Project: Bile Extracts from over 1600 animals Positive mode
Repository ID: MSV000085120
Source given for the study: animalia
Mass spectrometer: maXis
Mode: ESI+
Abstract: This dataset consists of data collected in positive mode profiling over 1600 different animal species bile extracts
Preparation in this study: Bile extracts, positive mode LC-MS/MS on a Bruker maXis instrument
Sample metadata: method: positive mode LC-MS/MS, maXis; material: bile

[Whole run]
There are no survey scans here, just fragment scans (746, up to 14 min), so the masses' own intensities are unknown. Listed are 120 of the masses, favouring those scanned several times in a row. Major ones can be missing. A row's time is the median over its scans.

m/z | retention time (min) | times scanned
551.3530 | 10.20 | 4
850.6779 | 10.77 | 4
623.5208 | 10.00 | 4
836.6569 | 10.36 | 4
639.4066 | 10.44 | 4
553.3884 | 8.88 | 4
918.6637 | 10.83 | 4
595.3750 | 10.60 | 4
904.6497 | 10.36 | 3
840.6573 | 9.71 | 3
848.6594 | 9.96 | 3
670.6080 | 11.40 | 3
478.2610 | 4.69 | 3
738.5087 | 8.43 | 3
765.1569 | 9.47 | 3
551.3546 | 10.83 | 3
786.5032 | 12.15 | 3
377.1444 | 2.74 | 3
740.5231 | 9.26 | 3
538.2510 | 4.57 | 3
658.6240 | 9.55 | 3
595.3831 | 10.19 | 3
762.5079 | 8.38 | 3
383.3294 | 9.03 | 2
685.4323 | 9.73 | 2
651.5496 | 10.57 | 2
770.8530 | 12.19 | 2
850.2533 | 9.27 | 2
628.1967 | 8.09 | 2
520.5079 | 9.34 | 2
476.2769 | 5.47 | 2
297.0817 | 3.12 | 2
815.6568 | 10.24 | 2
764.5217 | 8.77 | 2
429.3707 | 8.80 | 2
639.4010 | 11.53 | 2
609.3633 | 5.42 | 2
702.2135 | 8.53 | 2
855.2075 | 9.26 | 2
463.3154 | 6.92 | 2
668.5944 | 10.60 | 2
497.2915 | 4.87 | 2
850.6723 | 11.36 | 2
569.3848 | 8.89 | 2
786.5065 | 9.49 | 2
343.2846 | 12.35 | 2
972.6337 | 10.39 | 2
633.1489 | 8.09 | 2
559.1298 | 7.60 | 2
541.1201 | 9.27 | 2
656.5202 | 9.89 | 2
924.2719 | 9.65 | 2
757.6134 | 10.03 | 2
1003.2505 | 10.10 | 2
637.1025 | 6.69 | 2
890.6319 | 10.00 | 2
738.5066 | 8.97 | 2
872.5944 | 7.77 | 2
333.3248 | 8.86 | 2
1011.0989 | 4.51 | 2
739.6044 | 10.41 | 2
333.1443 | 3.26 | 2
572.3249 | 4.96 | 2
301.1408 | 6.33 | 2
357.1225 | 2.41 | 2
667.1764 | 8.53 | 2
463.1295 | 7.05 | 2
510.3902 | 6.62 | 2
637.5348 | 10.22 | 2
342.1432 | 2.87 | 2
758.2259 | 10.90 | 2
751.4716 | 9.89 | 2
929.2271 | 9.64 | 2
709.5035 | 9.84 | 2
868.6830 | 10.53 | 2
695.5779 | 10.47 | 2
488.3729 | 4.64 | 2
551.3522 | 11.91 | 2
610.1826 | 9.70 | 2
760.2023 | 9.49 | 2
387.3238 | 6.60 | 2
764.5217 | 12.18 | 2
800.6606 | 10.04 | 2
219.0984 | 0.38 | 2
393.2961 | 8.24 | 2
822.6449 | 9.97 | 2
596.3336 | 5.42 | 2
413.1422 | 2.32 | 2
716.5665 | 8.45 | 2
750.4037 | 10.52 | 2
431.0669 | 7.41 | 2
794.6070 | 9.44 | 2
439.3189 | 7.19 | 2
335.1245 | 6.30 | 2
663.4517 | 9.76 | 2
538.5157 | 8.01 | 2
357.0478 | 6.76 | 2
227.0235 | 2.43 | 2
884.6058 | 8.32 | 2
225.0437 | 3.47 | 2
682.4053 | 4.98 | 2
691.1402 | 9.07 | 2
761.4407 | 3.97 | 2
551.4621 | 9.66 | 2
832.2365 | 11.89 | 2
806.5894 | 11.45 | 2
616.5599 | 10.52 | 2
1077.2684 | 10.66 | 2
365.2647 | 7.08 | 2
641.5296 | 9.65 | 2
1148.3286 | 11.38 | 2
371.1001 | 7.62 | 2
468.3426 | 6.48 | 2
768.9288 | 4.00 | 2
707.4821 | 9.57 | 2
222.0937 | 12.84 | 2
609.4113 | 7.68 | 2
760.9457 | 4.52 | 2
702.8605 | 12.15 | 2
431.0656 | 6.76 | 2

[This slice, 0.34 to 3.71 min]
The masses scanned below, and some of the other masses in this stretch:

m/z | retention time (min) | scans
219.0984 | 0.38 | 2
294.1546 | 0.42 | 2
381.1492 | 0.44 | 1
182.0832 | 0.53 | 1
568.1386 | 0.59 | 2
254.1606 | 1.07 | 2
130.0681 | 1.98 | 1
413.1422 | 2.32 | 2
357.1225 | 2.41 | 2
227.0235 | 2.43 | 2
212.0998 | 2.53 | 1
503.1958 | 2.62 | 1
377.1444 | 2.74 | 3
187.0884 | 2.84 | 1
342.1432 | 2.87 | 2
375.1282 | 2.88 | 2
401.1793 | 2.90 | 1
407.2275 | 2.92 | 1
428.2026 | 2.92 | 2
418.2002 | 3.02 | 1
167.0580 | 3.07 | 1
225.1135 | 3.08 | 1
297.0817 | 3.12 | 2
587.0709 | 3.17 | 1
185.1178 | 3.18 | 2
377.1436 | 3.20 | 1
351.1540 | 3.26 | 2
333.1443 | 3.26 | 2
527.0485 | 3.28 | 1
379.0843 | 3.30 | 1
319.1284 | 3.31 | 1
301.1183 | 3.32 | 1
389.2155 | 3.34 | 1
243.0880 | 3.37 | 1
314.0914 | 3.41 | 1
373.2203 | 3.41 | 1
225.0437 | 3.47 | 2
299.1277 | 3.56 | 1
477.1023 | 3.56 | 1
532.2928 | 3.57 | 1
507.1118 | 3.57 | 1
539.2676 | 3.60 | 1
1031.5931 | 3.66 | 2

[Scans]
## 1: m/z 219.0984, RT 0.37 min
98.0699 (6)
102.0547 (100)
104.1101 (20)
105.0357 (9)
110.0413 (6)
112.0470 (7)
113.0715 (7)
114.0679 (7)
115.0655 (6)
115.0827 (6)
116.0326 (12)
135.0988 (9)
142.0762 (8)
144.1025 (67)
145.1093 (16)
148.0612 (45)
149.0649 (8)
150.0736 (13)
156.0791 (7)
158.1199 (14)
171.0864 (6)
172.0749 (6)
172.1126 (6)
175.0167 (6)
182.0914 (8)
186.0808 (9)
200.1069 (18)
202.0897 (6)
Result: Fragments with one fitting formula: 144.1025 C7H14NO2+, 113.0715 C5H9N2O+, 102.0547 C4H8NO2+.

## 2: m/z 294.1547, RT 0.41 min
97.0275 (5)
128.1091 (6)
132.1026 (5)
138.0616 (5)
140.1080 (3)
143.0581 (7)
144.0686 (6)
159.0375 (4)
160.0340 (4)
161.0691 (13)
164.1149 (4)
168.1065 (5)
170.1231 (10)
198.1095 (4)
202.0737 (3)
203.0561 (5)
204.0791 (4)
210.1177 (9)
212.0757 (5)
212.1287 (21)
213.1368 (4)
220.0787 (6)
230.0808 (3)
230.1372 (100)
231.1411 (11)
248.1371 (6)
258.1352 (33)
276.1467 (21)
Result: The ion is C12H24NO7+. This scan alone may not settle the call.

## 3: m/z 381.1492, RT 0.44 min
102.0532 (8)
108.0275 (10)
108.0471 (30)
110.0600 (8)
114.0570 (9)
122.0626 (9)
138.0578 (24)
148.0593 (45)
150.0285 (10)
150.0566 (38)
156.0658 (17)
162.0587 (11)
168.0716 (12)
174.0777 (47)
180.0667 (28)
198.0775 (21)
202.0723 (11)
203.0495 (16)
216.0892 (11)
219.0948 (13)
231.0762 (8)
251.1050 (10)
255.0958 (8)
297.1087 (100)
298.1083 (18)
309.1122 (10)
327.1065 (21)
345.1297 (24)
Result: Neutral losses: 2 H2O to 345.1297.

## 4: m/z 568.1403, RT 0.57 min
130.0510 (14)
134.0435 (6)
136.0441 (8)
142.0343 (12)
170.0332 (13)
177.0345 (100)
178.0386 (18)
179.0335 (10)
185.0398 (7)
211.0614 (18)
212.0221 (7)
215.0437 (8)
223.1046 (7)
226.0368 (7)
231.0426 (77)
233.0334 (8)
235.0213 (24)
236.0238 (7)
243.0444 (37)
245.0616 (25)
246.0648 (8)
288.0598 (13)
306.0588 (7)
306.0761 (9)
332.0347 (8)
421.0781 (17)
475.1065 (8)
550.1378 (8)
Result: Formula candidates: C26H27NNaO12+, score 0.11. Fragments with one fitting formula: 130.0510 C5H8NO3+.

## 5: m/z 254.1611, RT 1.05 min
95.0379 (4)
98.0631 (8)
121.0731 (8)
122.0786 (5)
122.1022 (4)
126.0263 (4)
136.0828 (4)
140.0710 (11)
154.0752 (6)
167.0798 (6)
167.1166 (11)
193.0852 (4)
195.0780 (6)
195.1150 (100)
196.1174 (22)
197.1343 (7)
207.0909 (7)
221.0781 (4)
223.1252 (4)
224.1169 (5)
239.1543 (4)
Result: Ion formula probably C11H20N5O2+. This scan alone may not settle the call. Much of the strong signal is not assigned to this ion.

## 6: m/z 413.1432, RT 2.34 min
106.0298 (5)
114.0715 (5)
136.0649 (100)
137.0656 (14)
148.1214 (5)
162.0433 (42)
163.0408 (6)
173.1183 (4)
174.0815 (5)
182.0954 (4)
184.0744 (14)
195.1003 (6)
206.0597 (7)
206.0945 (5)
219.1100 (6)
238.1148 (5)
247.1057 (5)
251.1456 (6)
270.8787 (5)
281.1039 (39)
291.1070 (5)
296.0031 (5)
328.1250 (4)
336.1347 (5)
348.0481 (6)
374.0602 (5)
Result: Reads as metal adduct ion. Confidence 0.58.

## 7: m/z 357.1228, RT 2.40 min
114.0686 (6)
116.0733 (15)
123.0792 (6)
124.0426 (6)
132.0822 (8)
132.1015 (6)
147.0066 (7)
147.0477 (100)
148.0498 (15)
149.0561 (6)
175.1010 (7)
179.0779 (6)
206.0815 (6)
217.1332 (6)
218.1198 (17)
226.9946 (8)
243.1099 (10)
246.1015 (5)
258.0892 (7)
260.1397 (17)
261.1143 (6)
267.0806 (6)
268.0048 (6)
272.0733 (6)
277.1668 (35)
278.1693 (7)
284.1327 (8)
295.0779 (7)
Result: Ion formula probably C14H21N4O5S+. Confidence 0.56.
Fragment ions: 277.1668 C14H21N4O2+ (SO3 lost); 267.0806 C12H15N2O3S+ (C2H6N2O2 lost); 260.1397 C14H18N3O2+ (H3NO3S lost); 258.0892 C13H12N3O3+; 243.1099 C9H15N4O4+; 217.1332 C13H17N2O+; 206.0815 C11H12NO3+; 179.0779 C4H11N4O4+; 175.1010 C6H15N4S+; 147.0477 C6H11O2S+; 132.1015 C6H14NO2+; 124.0426 C3H10NO2S+

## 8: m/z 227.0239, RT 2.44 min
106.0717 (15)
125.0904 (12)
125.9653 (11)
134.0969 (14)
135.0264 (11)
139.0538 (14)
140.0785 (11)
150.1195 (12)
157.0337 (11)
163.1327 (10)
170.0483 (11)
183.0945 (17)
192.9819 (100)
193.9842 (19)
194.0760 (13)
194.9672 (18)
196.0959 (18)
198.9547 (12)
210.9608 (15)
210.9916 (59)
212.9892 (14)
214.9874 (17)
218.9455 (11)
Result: Reads as inorganic or metal-containing ion. This scan alone may not settle the call. Confidence 0.78.

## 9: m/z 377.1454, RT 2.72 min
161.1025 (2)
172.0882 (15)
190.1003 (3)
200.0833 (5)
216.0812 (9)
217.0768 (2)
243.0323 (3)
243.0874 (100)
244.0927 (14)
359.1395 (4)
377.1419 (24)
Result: C17H20N4O6, seen as [M+H]+; assigned to Riboflavin, Cc1cc2nc3c(=O)[nH]c(=O)nc-3n(CC(O)C(O)C(O)CO)c2cc1C. Confidence 0.93.
Structure candidates for C17H20N4O6 [M+H]+, most likely first: Riboflavin, Cc1cc2nc3c(=O)[nH]c(=O)nc-3n(CC(O)C(O)C(O)CO)c2cc1C, p=0.93; other, p=0.07
Fragment ions: 377.1419 C17H21N4O6+ (precursor); 216.0812 C16H10N+

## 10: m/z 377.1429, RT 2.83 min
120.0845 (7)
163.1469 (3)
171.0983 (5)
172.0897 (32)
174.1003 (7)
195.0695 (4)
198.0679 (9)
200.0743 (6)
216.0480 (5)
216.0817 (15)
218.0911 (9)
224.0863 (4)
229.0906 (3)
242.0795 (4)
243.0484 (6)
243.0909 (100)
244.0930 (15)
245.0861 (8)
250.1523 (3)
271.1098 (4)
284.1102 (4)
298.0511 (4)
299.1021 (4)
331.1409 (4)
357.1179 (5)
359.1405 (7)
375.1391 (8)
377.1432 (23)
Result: [M+H]+ of C17H20N4O6; best candidate, uncertain: Riboflavin, Cc1cc2nc3c(=O)[nH]c(=O)nc-3n(CC(O)C(O)C(O)CO)c2cc1C. Confidence 0.58. Class: Pteridines and derivatives.
Structure candidates for C17H20N4O6 [M+H]+, most likely first: Riboflavin, Cc1cc2nc3c(=O)[nH]c(=O)nc-3n(CC(O)C(O)C(O)CO)c2cc1C, p=0.58; Cc1ccc2c(nc3c(=O)[nH]c(=O)nc-3n2CC(O)C(O)C(O)CO)c1C, p=0.19; other, p=0.23
Fragment ions: 299.1021 C16H15N2O4+ (CH6N2O2 lost); 243.0909 C14H13NO3+•; 216.0817 C16H10N+

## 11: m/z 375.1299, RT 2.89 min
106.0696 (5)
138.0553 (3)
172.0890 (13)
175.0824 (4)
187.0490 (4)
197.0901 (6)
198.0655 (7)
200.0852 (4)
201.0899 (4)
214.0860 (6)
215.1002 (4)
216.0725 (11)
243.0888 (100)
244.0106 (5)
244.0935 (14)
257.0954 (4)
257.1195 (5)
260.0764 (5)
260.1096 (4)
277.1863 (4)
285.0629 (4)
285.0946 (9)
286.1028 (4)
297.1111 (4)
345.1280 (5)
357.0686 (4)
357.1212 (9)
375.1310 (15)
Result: Ion formula probably C17H19N4O6+. Confidence 0.59.
Structure candidates for C17H18N4O6 [M+H]+, most likely first: Vitamin B2 aldehyde, Cc1cc2nc3c(=O)[nH]c(=O)nc-3n(CC(O)C(O)C(O)C=O)c2cc1C, p=0.16; 1-(a-ribofuranosyl)-lumichrome, Cc1cc2nc3c(=O)[nH]c(=O)n(C4OC(CO)C(O)C4O)c3nc2cc1C, p=0.13; Cc1cc2nc3c(=O)n(C4OC(CO)C(O)C4O)c(=O)nc-3[nH]c2cc1C (in silico), p=0.03; other, p=0.68
Fragment ions: 375.1310 C17H19N4O6+ (precursor); 357.1212 C17H17N4O5+ (H2O lost); 243.0888 C12H11N4O2+; 214.0860 C13H12NO2+; 198.0655 C11H8N3O+; 175.0824 C5H11N4O3+; 172.0890 C12H12O+•

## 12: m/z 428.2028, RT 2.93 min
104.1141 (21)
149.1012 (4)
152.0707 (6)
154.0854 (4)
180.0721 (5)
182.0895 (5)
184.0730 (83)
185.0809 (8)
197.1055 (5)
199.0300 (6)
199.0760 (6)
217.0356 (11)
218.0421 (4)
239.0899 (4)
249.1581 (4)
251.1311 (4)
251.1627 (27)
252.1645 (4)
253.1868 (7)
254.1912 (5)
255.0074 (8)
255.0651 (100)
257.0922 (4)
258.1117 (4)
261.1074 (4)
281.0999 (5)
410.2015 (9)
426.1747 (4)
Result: The ion is C17H35NO9P+. This scan alone may not settle the call.

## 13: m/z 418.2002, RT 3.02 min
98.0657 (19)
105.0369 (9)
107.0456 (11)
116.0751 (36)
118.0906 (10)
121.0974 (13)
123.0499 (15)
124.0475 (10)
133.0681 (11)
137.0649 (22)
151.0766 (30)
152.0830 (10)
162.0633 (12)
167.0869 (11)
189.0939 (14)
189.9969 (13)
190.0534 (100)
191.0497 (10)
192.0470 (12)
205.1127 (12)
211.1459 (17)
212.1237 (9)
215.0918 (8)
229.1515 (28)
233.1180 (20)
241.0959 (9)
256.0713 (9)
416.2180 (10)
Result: Ion formula probably C18H32N3O6S+. Confidence 0.57.
Structure candidates for C18H31N3O6S [M+H]+, most likely first: CC(=O)NC(CCS(C)=O)C(=O)NC(CC(C)C)C(=O)N1CCCC1C(=O)O (in silico), p=0.06; CCC(C)C(NC(=O)C(CCS(C)=O)NC(C)=O)C(=O)N1CCCC1C(=O)O (in silico), p=0.04; other, p=0.90
Fragment ions: 233.1180 C14H17O3+; 215.0918 C10H15O5+; 212.1237 C6H18N3O5+; 192.0470 C10H10NOS+; 190.0534 C7H12NO3S+; 189.0939 C9H17O2S+; 167.0869 C13H11+; 151.0766 C9H11O2+; 133.0681 C6H13OS+; 121.0974 C4H13N2O2+; 107.0456 C2H7N2O3+; 105.0369 C4H9OS+

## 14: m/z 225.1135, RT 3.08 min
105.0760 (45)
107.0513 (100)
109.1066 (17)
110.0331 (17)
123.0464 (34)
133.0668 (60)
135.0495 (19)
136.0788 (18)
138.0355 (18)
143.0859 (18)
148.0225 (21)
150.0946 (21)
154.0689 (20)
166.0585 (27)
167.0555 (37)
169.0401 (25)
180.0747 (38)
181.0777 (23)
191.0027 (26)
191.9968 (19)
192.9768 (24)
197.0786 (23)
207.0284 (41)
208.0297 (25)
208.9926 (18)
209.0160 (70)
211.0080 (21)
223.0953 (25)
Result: No confident match or formula.

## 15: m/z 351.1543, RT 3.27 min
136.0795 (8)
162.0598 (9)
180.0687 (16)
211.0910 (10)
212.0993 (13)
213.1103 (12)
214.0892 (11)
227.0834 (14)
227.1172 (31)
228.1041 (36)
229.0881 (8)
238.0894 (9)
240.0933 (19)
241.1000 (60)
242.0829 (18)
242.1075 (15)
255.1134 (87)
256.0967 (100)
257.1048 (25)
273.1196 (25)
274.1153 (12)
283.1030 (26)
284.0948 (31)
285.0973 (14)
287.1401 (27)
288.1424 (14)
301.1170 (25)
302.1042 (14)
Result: Ion formula probably C17H23N2O6+. Confidence 0.54.
Fragment ions: 302.1042 C16H16NO5+; 301.1170 C16H17N2O4+; 287.1401 C16H19N2O3+ (CH2O2 + H2O lost); 274.1153 C11H18N2O6+•; 273.1196 C12H19NO6+•; 257.1048 C15H15NO3+•; 256.0967 C15H14NO3+; 255.1134 C15H15N2O2+; 242.0829 C14H12NO3+; 227.1172 C14H15N2O+; 180.0687 C12H8N2+•

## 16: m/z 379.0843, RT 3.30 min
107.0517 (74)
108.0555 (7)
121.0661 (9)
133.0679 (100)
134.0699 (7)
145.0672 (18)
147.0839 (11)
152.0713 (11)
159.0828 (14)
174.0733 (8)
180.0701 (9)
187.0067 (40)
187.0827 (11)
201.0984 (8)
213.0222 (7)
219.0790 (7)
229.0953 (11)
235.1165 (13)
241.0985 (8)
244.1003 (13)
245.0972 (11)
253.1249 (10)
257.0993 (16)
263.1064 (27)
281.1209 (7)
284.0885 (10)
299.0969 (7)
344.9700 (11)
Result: Ion formula probably C18H19O7S+. Confidence 0.66.
Structure candidates for C18H18O7S [M+H]+, most likely first: Enterolactone 3'-sulfate, O=C1OCC(Cc2cccc(O)c2)C1Cc1cccc(OS(=O)(=O)O)c1, p=0.40; Enterolactone 3''-sulfate, O=C1OCC(Cc2cccc(OS(=O)(=O)O)c2)C1Cc1cccc(O)c1, p=0.03; other, p=0.57
Fragment ions: 257.0993 C16H17OS+; 213.0222 C9H9O4S+; 187.0067 C7H7O4S+; 133.0679 C6H13OS+; 107.0517 C4H11OS+

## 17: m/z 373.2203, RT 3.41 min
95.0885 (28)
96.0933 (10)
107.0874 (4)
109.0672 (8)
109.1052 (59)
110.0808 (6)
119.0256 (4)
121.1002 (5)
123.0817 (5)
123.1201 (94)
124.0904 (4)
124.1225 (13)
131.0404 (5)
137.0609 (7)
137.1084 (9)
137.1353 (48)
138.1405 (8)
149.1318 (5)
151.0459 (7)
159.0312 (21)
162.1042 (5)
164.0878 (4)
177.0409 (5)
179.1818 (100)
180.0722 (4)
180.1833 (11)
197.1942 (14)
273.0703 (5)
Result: Likely formula C19H32O7 ([M+H]+, ion C19H33O7+). Much of the strong signal is not assigned to this ion.

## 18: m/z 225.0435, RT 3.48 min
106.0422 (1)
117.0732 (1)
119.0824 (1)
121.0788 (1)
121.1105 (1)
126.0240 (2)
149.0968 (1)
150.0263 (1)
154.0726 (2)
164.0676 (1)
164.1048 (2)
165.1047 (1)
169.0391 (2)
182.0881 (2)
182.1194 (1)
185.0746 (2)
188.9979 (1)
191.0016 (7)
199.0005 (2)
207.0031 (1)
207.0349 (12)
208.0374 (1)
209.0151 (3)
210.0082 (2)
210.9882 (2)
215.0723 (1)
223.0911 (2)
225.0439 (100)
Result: Formula candidates: C9H15Cl2O2+, score 0.17; C8H9N4O2S+, score 0.09. Neutral losses: H2O to 207.0349.

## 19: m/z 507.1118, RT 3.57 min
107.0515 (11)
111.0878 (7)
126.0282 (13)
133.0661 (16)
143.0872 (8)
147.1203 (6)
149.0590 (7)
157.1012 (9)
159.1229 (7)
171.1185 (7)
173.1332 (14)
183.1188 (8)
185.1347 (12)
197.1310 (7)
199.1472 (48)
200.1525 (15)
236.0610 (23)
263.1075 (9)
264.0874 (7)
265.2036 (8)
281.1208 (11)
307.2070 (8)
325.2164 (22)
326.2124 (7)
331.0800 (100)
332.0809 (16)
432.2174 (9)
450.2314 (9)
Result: Ion formula probably C23H23O13+. Confidence 0.71. Class: Flavonoids.
Fragment ions: 331.0800 C17H15O7+; 263.1075 C18H15O2+; 199.1472 C15H19+; 173.1332 C13H17+; 157.1012 C12H13+; 149.0590 C9H9O2+

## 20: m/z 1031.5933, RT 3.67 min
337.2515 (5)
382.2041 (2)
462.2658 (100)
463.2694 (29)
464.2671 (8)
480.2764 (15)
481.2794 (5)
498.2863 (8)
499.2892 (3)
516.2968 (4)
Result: The ion is C52H91N2O14S2+. Confidence 1.00.

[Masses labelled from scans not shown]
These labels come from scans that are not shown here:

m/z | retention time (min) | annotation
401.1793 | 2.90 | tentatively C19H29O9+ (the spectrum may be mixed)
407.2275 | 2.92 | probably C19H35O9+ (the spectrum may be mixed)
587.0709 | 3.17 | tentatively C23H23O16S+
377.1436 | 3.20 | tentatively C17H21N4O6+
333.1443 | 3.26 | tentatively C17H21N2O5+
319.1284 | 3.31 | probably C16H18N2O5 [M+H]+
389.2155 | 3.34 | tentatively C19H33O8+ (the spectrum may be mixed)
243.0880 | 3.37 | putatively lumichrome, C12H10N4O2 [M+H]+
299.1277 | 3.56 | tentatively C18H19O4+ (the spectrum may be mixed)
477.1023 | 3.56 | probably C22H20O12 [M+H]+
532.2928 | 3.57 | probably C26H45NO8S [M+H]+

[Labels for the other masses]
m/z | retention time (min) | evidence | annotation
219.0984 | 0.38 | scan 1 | not assigned
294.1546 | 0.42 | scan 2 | probably C12H24NO7+
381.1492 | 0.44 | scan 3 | not assigned
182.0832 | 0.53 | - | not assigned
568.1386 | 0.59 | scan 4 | not assigned
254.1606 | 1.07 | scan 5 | tentatively C11H20N5O2+ (the spectrum may be mixed)
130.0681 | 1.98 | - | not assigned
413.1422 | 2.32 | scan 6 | probably a metal adduct ion
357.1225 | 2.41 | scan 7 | tentatively C14H21N4O5S+
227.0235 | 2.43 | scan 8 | probably an inorganic or metal-containing ion
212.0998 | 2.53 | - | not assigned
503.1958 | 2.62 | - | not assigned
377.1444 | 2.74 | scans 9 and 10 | Riboflavin, C17H20N4O6 [M+H]+
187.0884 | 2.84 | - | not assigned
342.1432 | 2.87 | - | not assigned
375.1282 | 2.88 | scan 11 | tentatively C17H19N4O6+
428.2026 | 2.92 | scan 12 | probably C17H35NO9P+
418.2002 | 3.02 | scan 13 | tentatively C18H32N3O6S+
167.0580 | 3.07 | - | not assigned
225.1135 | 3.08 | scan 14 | not assigned
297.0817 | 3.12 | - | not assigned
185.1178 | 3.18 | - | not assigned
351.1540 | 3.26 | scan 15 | tentatively C17H23N2O6+
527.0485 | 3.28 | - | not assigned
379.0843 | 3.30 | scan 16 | tentatively C18H19O7S+
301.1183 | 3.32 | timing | probably [M+H-H2O]+ of the molecule that gives 319.1284 (C16H18N2O5)
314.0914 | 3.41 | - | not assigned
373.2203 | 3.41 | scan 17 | probably C19H32O7 [M+H]+ (the spectrum may be mixed)
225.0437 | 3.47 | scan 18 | not assigned
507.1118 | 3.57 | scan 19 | tentatively C23H23O13+
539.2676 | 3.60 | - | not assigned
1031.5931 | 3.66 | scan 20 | C52H91N2O14S2+

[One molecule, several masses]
- At 3.31 min, 2 masses probably come from one molecule, C16H18N2O5: 319.1284 [M+H]+ and 301.1183 [M+H-H2O]+.